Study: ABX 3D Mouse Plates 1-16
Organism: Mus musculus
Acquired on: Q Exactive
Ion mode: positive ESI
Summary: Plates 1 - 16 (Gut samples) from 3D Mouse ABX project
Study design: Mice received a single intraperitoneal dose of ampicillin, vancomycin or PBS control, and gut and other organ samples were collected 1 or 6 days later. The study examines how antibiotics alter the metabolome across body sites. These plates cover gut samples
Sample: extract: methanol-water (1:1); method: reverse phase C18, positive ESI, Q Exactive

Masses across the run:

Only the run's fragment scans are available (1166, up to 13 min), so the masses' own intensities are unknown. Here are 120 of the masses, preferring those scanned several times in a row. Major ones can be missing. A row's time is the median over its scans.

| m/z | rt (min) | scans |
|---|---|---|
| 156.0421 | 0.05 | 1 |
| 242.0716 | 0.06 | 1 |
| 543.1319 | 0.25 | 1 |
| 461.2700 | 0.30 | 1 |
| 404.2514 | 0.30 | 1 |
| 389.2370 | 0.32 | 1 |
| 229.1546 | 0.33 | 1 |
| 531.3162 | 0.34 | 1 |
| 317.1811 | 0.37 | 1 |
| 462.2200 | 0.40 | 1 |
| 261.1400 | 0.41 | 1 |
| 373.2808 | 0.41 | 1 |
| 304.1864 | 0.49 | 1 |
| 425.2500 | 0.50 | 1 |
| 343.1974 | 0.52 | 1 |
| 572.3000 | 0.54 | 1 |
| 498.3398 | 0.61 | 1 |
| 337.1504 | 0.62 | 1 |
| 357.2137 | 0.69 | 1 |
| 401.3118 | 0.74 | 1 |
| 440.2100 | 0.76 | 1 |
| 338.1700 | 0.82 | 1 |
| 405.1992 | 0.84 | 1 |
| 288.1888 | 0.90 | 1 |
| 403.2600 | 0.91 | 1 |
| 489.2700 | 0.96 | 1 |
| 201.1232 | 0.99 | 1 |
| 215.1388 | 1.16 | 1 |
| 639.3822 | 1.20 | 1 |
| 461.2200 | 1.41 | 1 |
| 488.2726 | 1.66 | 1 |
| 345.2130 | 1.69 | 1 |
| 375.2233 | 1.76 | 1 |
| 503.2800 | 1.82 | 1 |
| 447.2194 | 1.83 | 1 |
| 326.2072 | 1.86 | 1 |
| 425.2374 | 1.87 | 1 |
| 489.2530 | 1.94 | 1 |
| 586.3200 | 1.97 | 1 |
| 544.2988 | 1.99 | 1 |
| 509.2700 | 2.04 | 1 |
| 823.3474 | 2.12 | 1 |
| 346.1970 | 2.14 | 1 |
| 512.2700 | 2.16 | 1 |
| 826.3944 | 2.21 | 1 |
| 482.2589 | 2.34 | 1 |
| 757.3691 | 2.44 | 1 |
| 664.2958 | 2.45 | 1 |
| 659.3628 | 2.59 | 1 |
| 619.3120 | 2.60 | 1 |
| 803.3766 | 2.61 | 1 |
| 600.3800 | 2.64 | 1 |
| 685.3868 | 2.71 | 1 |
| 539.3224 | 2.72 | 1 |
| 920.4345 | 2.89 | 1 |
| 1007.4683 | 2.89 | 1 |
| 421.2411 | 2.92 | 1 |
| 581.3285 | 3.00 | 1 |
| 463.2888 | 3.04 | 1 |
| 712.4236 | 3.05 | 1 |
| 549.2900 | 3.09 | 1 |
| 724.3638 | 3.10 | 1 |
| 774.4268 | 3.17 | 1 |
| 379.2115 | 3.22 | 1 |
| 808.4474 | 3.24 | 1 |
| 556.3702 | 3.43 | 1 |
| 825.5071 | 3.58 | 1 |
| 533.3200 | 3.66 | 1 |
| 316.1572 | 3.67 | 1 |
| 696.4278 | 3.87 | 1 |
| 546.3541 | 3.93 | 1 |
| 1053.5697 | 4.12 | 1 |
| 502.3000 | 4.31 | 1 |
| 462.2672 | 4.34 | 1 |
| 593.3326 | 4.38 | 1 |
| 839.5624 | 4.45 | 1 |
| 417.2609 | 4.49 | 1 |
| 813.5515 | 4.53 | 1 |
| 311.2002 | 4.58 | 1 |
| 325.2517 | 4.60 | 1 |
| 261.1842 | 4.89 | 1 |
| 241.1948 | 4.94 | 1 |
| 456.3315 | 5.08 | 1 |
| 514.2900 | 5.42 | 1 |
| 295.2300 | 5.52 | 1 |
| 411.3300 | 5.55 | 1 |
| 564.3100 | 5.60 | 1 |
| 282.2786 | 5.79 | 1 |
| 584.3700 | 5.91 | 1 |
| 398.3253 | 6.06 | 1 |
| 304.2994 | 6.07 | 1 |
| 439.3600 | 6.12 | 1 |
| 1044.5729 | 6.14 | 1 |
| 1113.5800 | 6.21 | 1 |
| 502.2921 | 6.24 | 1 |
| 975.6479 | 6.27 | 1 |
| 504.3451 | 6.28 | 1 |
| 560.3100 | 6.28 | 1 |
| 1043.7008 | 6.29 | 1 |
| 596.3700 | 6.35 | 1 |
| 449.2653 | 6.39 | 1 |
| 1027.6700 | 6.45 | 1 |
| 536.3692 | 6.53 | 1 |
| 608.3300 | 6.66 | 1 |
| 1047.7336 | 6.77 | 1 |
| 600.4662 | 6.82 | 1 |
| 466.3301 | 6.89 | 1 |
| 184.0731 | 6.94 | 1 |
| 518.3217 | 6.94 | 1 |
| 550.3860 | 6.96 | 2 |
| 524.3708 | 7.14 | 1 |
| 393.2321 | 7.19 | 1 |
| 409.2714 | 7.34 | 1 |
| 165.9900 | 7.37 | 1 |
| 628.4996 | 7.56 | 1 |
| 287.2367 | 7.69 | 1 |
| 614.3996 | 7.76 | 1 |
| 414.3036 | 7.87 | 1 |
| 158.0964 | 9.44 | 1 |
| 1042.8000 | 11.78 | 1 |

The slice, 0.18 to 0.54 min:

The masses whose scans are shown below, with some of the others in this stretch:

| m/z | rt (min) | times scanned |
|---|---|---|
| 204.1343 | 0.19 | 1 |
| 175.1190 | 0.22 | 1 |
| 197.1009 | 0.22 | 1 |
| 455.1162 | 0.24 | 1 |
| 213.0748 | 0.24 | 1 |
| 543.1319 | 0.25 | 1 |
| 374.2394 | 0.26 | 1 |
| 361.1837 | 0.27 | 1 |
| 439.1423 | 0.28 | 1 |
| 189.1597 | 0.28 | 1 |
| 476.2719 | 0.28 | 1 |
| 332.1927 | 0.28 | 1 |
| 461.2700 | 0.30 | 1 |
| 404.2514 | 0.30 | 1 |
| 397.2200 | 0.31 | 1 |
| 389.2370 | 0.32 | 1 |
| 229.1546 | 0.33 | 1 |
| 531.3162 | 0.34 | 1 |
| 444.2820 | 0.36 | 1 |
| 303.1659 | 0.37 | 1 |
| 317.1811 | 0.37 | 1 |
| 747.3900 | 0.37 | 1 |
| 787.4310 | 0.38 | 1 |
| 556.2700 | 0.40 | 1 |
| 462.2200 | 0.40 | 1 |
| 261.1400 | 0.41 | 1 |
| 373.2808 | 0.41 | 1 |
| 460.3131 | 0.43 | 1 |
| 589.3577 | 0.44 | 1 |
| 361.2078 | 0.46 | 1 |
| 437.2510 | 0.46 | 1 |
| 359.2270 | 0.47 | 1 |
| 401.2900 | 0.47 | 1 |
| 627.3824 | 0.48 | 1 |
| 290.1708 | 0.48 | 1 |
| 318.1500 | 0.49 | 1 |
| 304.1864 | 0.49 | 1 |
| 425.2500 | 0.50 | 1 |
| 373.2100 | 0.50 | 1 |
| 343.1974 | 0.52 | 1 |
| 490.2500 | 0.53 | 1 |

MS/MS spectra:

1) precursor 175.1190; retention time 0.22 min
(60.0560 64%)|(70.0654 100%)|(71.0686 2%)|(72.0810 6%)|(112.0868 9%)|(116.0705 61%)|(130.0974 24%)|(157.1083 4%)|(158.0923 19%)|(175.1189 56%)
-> Level 2: Arginine | C6H14N4O2 | [M+H]+ | N=C(N)NCCCC(N)C(=O)O. Class: Organic acids and derivatives > Carboxylic acids and derivatives.
Peaks: 70.0654 C4H8N+ | 72.0810 C4H10N+ | 112.0868 C5H10N3+ (CH5NO2 lost) | 116.0705 C5H10NO2+ from *CCCC(N)C(=O)O | 130.0974 C5H12N3O+ (CH3NO lost) | 157.1083 C6H13N4O+ (H2O lost) | 158.0923 C6H12N3O2+ (NH3 lost) | 175.1189 C6H15N4O2+ precursor

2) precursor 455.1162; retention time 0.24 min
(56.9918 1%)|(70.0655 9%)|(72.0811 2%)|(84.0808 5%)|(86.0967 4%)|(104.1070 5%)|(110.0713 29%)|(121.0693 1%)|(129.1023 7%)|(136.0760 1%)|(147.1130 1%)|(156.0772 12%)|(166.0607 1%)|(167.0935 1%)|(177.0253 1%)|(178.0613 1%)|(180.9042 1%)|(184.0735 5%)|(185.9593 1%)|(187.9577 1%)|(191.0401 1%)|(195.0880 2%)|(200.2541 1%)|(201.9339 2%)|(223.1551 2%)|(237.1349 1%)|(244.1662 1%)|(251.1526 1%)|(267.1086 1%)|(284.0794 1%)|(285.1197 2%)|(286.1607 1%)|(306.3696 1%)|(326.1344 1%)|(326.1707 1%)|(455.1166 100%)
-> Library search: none. No confident formula. Small ions: 110.0713 C5H8N3+, 104.1070 C5H14NO+, 86.0967 C5H12N+, 84.0808 C5H10N+, 72.0811 C4H10N+, 70.0655 C4H8N+.

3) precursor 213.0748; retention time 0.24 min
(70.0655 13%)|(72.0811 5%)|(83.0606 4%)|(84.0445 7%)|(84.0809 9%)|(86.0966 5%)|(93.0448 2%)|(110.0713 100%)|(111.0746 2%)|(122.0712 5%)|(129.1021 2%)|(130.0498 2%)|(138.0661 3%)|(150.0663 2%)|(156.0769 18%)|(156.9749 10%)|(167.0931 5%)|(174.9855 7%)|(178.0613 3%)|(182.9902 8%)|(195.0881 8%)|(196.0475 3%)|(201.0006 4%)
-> Appears at about the same time as scan 1, and together they fit one molecule, C6H14N4O2, as [M+H]+ there and [M+K]+ here. [M+K]+ of C6H14N4O2; a weak lead is Arginine, NC(N)=NCCCC(N)C(=O)O or something close to it. (p = 0.58). Likely class: Carboxylic acids and derivatives.
Peaks: 70.0655 C4H8N+ | 72.0811 C4H10N+ | 84.0445 C4H6NO+ | 84.0809 C5H10N+ | 86.0966 C5H12N+ | 110.0713 C5H8N3+ | 122.0712 C6H8N3+ | 156.0769 C6H10N3O2+
Possible structures for C6H14N4O2 [M+K]+ (probability): Arginine, NC(N)=NCCCC(N)C(=O)O (0.34) | not listed (0.66)

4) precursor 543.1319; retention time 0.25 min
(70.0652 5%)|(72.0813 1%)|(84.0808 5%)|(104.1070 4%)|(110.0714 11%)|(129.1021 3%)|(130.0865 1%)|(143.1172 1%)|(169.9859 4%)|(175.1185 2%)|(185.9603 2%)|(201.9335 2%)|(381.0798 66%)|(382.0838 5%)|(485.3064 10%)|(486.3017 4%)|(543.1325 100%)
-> Likely formula C21H28O15 ([M+Na]+, ion C21H28NaO15+). A better scan would help confirm this. (p = 0.88).
Peaks: 381.0798 C15H18NaO10+ | 543.1325 C21H28NaO15+ precursor

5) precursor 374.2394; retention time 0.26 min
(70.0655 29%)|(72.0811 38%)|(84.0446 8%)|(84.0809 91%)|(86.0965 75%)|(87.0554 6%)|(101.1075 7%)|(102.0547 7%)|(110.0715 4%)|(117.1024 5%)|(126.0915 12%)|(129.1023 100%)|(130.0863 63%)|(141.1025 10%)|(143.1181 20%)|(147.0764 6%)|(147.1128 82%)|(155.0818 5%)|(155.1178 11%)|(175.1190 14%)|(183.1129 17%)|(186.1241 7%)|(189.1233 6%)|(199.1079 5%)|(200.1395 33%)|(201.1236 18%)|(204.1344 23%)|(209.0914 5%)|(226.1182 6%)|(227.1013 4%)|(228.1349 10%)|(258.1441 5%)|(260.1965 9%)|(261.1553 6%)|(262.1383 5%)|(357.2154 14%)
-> [M+H]+ of C16H31N5O5; a weak lead is asparagylleucyllysine, CC(C)CC(NC(=O)C(N)CC(N)=O)C(=O)NC(CCCCN)C(=O)O or something close to it. (p = 0.52). Likely class: Polypeptides.
Peaks: 70.0655 C4H8N+ | 72.0811 C4H10N+ | 84.0446 C4H6NO+ | 84.0809 C5H10N+ | 86.0965 C5H12N+ | 87.0554 C3H7N2O+ | 101.1075 C5H13N2+ | 102.0547 C4H8NO2+ | 110.0715 C5H8N3+ | 117.1024 C5H13N2O+ | 126.0915 C7H12NO+ | 130.0863 C6H12NO2+ | 141.1025 C7H13N2O+ | 143.1181 C7H15N2O+ | 147.0764 C5H11N2O3+ | 147.1128 C6H15N2O2+ | 155.0818 C7H11N2O2+ | 155.1178 C8H15N2O+ | 175.1190 C6H15N4O2+ | 183.1129 C9H15N2O2+ | 186.1241 C8H16N3O2+ | 189.1233 C8H17N2O3+ | 199.1079 C9H15N2O3+ | 200.1395 C9H18N3O2+ | 201.1236 C9H17N2O3+ | 204.1344 C8H18N3O3+ | 226.1182 C10H16N3O3+ | 228.1349 C10H18N3O3+ | 258.1441 C11H20N3O4+ | 260.1965 C12H26N3O3+ | 261.1553 C10H21N4O4+
Possible structures for C16H31N5O5 [M+H]+ (probability): asparagylleucyllysine, CC(C)CC(NC(=O)C(N)CC(N)=O)C(=O)NC(CCCCN)C(=O)O (0.21) | asparagylisoleucyllysine, CCC(C)C(NC(=O)C(N)CC(N)=O)C(=O)NC(CCCCN)C(=O)O (0.07) | not listed (0.72)

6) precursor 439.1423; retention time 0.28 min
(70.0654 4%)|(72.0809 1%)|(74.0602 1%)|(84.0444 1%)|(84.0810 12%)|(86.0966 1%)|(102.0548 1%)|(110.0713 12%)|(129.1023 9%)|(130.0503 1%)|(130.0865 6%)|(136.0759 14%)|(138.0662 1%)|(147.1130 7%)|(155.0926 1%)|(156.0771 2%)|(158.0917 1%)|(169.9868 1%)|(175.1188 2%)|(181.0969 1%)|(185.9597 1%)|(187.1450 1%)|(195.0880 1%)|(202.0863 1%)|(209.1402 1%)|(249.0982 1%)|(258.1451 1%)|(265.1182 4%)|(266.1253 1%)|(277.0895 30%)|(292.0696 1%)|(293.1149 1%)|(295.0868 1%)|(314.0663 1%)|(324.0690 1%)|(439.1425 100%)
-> Likely formula C16H24N4O9 ([M+Na]+, ion C16H24N4NaO9+). This ion alone may not settle the call. (p = 0.78).
Peaks: 70.0654 C4H8N+ | 72.0809 C4H10N+ | 84.0444 C4H6NO+ | 84.0810 C5H10N+ | 110.0713 C5H8N3+ | 130.0865 C6H12NO2+ | 136.0759 C8H10NO+ | 147.1130 C6H15N2O2+ | 156.0771 C6H10N3O2+ | 175.1188 C6H15N4O2+ | 202.0863 C12H12NO2+ | 258.1451 C11H20N3O4+ | 265.1182 C13H17N2O4+ | 277.0895 C9H18NaO8+ | 439.1425 C16H24N4NaO9+ precursor

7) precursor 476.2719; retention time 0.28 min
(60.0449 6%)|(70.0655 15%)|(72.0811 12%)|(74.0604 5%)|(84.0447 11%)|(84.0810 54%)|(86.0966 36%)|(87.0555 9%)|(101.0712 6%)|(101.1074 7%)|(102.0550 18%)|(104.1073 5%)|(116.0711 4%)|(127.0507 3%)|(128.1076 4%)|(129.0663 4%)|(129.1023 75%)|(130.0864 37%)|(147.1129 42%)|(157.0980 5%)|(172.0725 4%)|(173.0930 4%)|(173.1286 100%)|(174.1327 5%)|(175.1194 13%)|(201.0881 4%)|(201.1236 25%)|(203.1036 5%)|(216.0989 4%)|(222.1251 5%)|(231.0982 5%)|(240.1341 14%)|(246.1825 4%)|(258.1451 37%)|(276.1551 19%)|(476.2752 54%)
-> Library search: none. Ranked ion formulas (unconfirmed): C20H38N5O8+ 0.09. Small ions: 173.1286 C8H17N2O2+, 147.1129 C6H15N2O2+, 130.0864 C6H12NO2+, 102.0550 C4H8NO2+, 101.1074 C5H13N2+, 101.0712 C4H9N2O+, 87.0555 C3H7N2O+, 86.0966 C5H12N+, 84.0810 C5H10N+, 84.0447 C4H6NO+, 72.0811 C4H10N+, 70.0655 C4H8N+, 60.0449 C2H6NO+.

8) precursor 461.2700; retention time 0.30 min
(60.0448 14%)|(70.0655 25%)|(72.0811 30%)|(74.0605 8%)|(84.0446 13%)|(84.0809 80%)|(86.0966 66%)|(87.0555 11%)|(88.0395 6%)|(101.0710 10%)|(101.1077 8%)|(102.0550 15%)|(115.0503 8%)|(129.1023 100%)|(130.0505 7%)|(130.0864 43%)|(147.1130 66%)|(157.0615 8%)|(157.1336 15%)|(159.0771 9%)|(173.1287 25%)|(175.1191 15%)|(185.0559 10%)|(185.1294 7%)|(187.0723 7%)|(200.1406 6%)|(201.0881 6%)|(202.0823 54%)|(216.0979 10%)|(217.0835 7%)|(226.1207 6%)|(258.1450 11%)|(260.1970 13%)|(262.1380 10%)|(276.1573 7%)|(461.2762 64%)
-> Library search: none. No confident formula. Small ions: 173.1287 C8H17N2O2+, 157.1336 C8H17N2O+, 147.1130 C6H15N2O2+, 130.0864 C6H12NO2+, 130.0505 C5H8NO3+, 115.0503 C4H7N2O2+, 102.0550 C4H8NO2+, 101.1077 C5H13N2+, 101.0710 C4H9N2O+, 88.0395 C3H6NO2+, 87.0555 C3H7N2O+, 86.0966 C5H12N+, 84.0809 C5H10N+, 84.0446 C4H6NO+, 74.0605 C3H8NO+, 72.0811 C4H10N+, 70.0655 C4H8N+, 60.0448 C2H6NO+.

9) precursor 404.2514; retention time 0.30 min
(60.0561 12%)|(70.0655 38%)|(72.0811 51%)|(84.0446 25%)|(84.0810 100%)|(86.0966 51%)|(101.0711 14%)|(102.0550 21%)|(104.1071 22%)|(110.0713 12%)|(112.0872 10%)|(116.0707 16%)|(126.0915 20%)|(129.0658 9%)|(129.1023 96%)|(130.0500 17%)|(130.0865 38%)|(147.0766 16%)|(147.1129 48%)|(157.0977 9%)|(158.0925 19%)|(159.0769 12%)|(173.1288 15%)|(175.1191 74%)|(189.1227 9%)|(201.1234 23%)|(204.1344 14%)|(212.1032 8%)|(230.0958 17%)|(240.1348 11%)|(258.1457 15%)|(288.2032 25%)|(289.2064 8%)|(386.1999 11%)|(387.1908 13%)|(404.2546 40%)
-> Likely formula C17H33N5O6 ([M+H]+, ion C17H34N5O6+). A better scan would help confirm this. (p = 0.78).
Peaks: 70.0655 C4H8N+ | 72.0811 C4H10N+ | 84.0446 C4H6NO+ | 84.0810 C5H10N+ | 86.0966 C5H12N+ | 101.0711 C4H9N2O+ | 102.0550 C4H8NO2+ | 104.1071 C5H14NO+ | 110.0713 C5H8N3+ | 112.0872 C5H10N3+ | 116.0707 C5H10NO2+ | 126.0915 C7H12NO+ | 129.0658 C5H9N2O2+ | 130.0500 C5H8NO3+ | 130.0865 C6H12NO2+ | 147.0766 C5H11N2O3+ | 147.1129 C6H15N2O2+ | 157.0977 C7H13N2O2+ | 158.0925 C6H12N3O2+ | 159.0769 C6H11N2O3+ | 173.1288 C8H17N2O2+ | 175.1191 C6H15N4O2+ | 189.1227 C8H17N2O3+ | 201.1234 C9H17N2O3+ | 204.1344 C8H18N3O3+ | 212.1032 C9H14N3O3+ | 240.1348 C11H18N3O3+ | 258.1457 C11H20N3O4+ | 288.2032 C12H26N5O3+ | 404.2546 C17H34N5O6+ precursor

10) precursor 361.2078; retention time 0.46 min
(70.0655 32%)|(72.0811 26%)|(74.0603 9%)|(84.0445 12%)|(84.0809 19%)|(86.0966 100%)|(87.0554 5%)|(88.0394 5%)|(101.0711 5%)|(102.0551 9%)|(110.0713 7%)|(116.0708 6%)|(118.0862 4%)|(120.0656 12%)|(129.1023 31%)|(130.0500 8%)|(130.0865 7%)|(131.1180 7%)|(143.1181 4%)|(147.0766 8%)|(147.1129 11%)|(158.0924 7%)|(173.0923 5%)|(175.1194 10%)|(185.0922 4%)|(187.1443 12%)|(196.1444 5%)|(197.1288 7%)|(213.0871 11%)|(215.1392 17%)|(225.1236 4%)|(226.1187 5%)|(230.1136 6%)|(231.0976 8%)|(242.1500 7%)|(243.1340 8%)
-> [M+H]+ of C15H28N4O6; a weak lead is Leu-Gln-Thr, CC(C)CC(N)C(=O)NC(CCC(N)=O)C(=O)NC(C(=O)O)C(C)O or something close to it. (p = 0.52).
Peaks: 70.0655 C4H8N+ | 72.0811 C4H10N+ | 74.0603 C3H8NO+ | 84.0445 C4H6NO+ | 84.0809 C5H10N+ | 86.0966 C5H12N+ | 87.0554 C3H7N2O+ | 88.0394 C3H6NO2+ | 101.0711 C4H9N2O+ | 102.0551 C4H8NO2+ | 110.0713 C5H8N3+ | 116.0708 C5H10NO2+ | 118.0862 C5H12NO2+ | 120.0656 C4H10NO3+ | 130.0500 C5H8NO3+ | 130.0865 C6H12NO2+ | 131.1180 C6H15N2O+ | 143.1181 C7H15N2O+ | 147.0766 C5H11N2O3+ | 147.1129 C6H15N2O2+ | 158.0924 C6H12N3O2+ | 173.0923 C7H13N2O3+ | 175.1194 C6H15N4O2+ | 185.0922 C8H13N2O3+ | 187.1443 C9H19N2O2+ | 196.1444 C10H18N3O+ | 197.1288 C10H17N2O2+ | 213.0871 C9H13N2O4+ | 215.1392 C10H19N2O3+ | 225.1236 C11H17N2O3+ | 226.1187 C10H16N3O3+ | 230.1136 C9H16N3O4+ | 231.0976 C9H15N2O5+ | 242.1500 C11H20N3O3+ | 243.1340 C11H19N2O4+
Possible structures for C15H28N4O6 [M+H]+ (probability): Leu-Gln-Thr, CC(C)CC(N)C(=O)NC(CCC(N)=O)C(=O)NC(C(=O)O)C(C)O (0.33) | Leu-Thr-Gln, CC(C)CC(N)C(=O)NC(C(=O)NC(CCC(N)=O)C(=O)O)C(C)O (0.05) | Ile-Gln-Thr, CCC(C)C(N)C(=O)NC(CCC(N)=O)C(=O)NC(C(=O)O)C(C)O (0.05) | not listed (0.57)

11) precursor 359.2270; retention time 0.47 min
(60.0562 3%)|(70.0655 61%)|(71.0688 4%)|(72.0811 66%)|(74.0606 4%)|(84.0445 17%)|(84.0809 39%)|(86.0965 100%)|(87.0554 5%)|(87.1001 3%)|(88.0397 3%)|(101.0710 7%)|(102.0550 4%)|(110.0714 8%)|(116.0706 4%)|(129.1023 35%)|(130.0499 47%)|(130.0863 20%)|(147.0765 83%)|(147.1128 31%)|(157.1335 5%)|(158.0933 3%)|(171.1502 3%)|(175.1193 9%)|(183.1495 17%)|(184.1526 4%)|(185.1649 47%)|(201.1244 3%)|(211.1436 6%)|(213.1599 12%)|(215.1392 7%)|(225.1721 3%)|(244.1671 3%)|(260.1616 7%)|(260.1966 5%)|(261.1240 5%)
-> [M+H]+ of C16H30N4O5; a weak lead is Leu-Val-Gln, CC(C)CC(N)C(=O)NC(C(=O)NC(CCC(N)=O)C(=O)O)C(C)C or something close to it. (p = 0.51). Likely class: Polypeptides.
Peaks: 70.0655 C4H8N+ | 72.0811 C4H10N+ | 84.0445 C4H6NO+ | 84.0809 C5H10N+ | 86.0965 C5H12N+ | 87.0554 C3H7N2O+ | 101.0710 C4H9N2O+ | 110.0714 C5H8N3+ | 116.0706 C5H10NO2+ | 130.0499 C5H8NO3+ | 130.0863 C6H12NO2+ | 147.0765 C5H11N2O3+ | 147.1128 C6H15N2O2+ | 157.1335 C8H17N2O+ | 175.1193 C6H15N4O2+ | 183.1495 C10H19N2O+ | 185.1649 C10H21N2O+ | 211.1436 C11H19N2O2+ | 213.1599 C11H21N2O2+ | 215.1392 C10H19N2O3+ | 260.1966 C12H26N3O3+ (C4H5NO2 lost)

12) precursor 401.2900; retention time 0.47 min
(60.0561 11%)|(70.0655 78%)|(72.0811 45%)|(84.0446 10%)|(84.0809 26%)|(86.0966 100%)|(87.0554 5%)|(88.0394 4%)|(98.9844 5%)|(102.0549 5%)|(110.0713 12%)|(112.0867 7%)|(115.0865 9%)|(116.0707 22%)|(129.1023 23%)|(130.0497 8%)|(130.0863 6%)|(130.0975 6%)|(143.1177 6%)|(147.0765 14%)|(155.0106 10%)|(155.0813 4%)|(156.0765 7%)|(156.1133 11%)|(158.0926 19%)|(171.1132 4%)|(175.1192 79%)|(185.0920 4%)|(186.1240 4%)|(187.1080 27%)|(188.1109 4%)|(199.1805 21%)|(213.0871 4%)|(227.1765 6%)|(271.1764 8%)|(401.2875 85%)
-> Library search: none. No confident formula. Small ions: 158.0926 C6H12N3O2+, 156.1133 C7H14N3O+, 156.0765 C6H10N3O2+, 147.0765 C5H11N2O3+, 143.1177 C7H15N2O+, 130.0975 C5H12N3O+, 130.0863 C6H12NO2+, 130.0497 C5H8NO3+, 116.0707 C5H10NO2+, 115.0865 C5H11N2O+, 112.0867 C5H10N3+, 110.0713 C5H8N3+, 86.0966 C5H12N+, 84.0809 C5H10N+, 84.0446 C4H6NO+, 72.0811 C4H10N+, 70.0655 C4H8N+.

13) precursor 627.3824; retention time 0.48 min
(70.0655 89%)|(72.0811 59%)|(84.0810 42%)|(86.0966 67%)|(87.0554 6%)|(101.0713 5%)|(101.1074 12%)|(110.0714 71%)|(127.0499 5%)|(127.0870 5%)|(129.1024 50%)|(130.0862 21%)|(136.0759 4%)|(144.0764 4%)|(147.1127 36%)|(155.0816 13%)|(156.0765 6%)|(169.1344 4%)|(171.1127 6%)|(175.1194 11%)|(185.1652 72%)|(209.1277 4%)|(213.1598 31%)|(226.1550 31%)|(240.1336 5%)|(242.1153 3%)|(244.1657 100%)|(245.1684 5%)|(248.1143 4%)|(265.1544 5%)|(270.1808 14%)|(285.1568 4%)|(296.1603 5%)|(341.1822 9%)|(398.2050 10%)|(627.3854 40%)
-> Likely formula C28H50N8O8 ([M+H]+, ion C28H51N8O8+). (p = 0.79).
Peaks: 70.0655 C4H8N+ | 72.0811 C4H10N+ | 84.0810 C5H10N+ | 86.0966 C5H12N+ | 87.0554 C3H7N2O+ | 101.0713 C4H9N2O+ | 101.1074 C5H13N2+ | 110.0714 C5H8N3+ | 127.0499 C5H7N2O2+ | 127.0870 C6H11N2O+ | 130.0862 C6H12NO2+ | 147.1127 C6H15N2O2+ | 155.0816 C7H11N2O2+ | 156.0765 C6H10N3O2+ | 169.1344 C9H17N2O+ | 171.1127 C8H15N2O2+ | 175.1194 C6H15N4O2+ | 185.1652 C10H21N2O+ | 213.1598 C11H21N2O2+ | 226.1550 C11H20N3O2+ | 240.1336 C11H18N3O3+ | 244.1657 C11H22N3O3+ | 265.1544 C14H21N2O3+ | 270.1808 C13H24N3O3+ | 296.1603 C14H22N3O4+ | 627.3854 C28H51N8O8+ precursor

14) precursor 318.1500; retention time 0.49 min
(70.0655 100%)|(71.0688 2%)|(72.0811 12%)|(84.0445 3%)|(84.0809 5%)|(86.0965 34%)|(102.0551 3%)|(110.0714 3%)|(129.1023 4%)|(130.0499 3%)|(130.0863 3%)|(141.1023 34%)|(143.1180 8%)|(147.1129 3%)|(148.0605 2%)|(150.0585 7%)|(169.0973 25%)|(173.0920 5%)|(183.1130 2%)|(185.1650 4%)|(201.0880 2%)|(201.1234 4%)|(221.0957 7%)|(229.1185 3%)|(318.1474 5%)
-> [M+H]+ of C13H23N3O4S; a weak lead is Pro-Ala-Met, CSCCC(NC(=O)C(C)NC(=O)C1CCCN1)C(=O)O or something close to it. (p = 0.55). Likely class: Carboxylic acids and derivatives.
Peaks: 70.0655 C4H8N+ | 72.0811 C4H10N+ | 84.0809 C5H10N+ | 86.0965 C5H12N+ | 141.1023 C7H13N2O+ | 143.1180 C7H15N2O+ | 150.0585 C5H12NO2S+ | 169.0973 C8H13N2O2+ | 173.0920 C7H13N2O3+ | 185.1650 C10H21N2O+ | 201.1234 C9H17N2O3+ | 221.0957 C8H17N2O3S+ (C5H7NO lost) | 318.1474 C13H24N3O4S+ precursor

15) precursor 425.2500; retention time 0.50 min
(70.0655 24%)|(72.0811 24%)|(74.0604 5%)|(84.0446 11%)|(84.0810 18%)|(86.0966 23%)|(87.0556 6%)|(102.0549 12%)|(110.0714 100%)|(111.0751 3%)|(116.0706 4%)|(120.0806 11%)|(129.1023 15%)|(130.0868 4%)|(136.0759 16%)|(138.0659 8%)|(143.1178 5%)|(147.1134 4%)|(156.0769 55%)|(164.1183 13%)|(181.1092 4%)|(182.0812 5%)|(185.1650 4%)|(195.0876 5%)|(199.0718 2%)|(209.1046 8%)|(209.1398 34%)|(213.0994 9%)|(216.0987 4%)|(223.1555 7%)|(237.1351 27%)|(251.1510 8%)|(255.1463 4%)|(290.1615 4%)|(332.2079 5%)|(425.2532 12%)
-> Likely formula C19H32N6O5 ([M+H]+, ion C19H33N6O5+). (p = 0.71).
Peaks: 70.0655 C4H8N+ | 72.0811 C4H10N+ | 74.0604 C3H8NO+ | 84.0446 C4H6NO+ | 84.0810 C5H10N+ | 86.0966 C5H12N+ | 87.0556 C3H7N2O+ | 102.0549 C4H8NO2+ | 110.0714 C5H8N3+ | 120.0806 C8H10N+ | 136.0759 C8H10NO+ | 138.0659 C6H8N3O+ | 143.1178 C7H15N2O+ | 156.0769 C6H10N3O2+ | 164.1183 C9H14N3+ | 182.0812 C9H12NO3+ | 185.1650 C10H21N2O+ | 195.0876 C8H11N4O2+ | 209.1398 C10H17N4O+ | 223.1555 C11H19N4O+ | 237.1351 C11H17N4O2+ | 251.1510 C12H19N4O2+ | 332.2079 C17H26N5O2+ (C2H7NO3 lost) | 425.2532 C19H33N6O5+ precursor

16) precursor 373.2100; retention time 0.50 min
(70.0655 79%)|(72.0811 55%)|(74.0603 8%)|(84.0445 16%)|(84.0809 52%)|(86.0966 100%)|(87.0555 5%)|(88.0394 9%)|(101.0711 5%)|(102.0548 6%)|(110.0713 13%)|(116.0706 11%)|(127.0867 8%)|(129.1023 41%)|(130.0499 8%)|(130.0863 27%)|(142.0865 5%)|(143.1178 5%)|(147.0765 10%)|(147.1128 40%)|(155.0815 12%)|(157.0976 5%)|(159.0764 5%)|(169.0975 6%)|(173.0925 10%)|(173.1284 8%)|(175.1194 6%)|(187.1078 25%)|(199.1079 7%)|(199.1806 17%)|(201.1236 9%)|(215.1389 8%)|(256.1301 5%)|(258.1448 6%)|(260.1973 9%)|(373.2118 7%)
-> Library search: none. Ranked ion formulas (unconfirmed): C14H34N2O7P+ 0.23; C19H30N2NaO4+ 0.08. Small ions: 173.1284 C8H17N2O2+, 173.0925 C7H13N2O3+, 169.0975 C8H13N2O2+, 159.0764 C6H11N2O3+, 157.0976 C7H13N2O2+, 155.0815 C7H11N2O2+, 147.1128 C6H15N2O2+, 147.0765 C5H11N2O3+, 130.0863 C6H12NO2+, 130.0499 C5H8NO3+, 127.0867 C6H11N2O+, 116.0706 C5H10NO2+, 110.0713 C5H8N3+, 102.0548 C4H8NO2+, 101.0711 C4H9N2O+, 88.0394 C3H6NO2+, 87.0555 C3H7N2O+, 86.0966 C5H12N+, 84.0809 C5H10N+, 84.0445 C4H6NO+, 74.0603 C3H8NO+, 72.0811 C4H10N+, 70.0655 C4H8N+.

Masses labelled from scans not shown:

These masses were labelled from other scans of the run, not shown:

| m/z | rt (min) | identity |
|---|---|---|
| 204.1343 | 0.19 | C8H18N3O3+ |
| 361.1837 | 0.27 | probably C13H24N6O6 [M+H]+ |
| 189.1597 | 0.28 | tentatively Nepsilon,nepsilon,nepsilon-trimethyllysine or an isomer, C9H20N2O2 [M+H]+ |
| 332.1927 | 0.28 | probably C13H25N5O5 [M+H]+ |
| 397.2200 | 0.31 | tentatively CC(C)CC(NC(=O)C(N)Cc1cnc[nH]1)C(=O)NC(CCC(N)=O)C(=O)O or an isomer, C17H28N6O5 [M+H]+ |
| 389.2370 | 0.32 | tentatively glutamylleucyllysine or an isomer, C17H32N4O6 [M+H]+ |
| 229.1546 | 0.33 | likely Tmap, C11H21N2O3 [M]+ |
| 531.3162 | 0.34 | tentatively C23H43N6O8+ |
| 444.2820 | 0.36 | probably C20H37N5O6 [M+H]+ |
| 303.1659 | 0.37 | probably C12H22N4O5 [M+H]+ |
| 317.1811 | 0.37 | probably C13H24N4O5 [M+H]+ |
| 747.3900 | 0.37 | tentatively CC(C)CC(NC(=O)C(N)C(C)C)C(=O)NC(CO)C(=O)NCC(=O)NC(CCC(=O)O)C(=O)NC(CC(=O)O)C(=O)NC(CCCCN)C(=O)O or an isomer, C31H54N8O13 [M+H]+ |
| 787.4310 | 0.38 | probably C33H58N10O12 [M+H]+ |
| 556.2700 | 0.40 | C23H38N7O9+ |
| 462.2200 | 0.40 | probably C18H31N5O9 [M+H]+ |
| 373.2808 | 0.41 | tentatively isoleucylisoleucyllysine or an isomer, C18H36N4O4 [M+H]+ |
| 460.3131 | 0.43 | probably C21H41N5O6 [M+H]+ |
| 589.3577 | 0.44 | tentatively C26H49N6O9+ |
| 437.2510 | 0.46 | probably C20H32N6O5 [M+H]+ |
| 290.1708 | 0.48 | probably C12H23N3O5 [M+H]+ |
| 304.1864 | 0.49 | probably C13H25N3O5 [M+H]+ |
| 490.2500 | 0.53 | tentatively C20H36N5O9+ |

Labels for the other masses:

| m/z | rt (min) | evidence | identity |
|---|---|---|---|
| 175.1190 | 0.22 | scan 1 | putatively Arginine, C6H14N4O2 [M+H]+ |
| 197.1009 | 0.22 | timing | probably [M+Na]+ of the molecule that gives 175.1190 (putatively Arginine) |
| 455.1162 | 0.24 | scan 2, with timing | probably [M+K]+ of the molecule that gives 439.1423 (C16H24N4O9) |
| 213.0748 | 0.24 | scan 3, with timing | probably [M+K]+ of the molecule that gives 175.1190 (putatively Arginine) |
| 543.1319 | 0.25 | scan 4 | probably C21H28O15 [M+Na]+ |
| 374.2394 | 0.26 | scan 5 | tentatively asparagylleucyllysine or an isomer, C16H31N5O5 [M+H]+ |
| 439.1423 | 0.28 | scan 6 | probably C16H24N4O9 [M+Na]+ |
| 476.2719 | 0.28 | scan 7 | unlabelled |
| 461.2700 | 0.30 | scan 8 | unlabelled |
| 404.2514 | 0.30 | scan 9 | probably C17H33N5O6 [M+H]+ |
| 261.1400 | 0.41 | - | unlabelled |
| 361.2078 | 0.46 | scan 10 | tentatively Leu-Gln-Thr or an isomer, C15H28N4O6 [M+H]+ |
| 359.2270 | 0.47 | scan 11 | tentatively Leu-Val-Gln or an isomer, C16H30N4O5 [M+H]+ |
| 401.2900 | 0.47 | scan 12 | unlabelled |
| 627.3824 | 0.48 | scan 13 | probably C28H50N8O8 [M+H]+ |
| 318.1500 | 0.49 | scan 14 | tentatively Pro-Ala-Met or an isomer, C13H23N3O4S [M+H]+ |
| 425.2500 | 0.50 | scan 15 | probably C19H32N6O5 [M+H]+ |
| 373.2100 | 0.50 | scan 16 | unlabelled |
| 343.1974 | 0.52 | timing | probably [M+H-H2O]+ of the molecule that gives 361.2078 (tentatively Leu-Gln-Thr or an isomer) |

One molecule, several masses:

- At 0.22 min, 3 masses probably come from one molecule, putatively Arginine (C6H14N4O2): 175.1190 [M+H]+, 197.1009 [M+Na]+ and 213.0748 [M+K]+.
- At 0.28 min, 2 masses probably come from one molecule, C16H24N4O9: 439.1423 [M+Na]+ and 455.1162 [M+K]+.
- At 0.46 min, 2 masses probably come from one molecule, tentatively Leu-Gln-Thr or an isomer (C15H28N4O6): 361.2078 [M+H]+ and 343.1974 [M+H-H2O]+.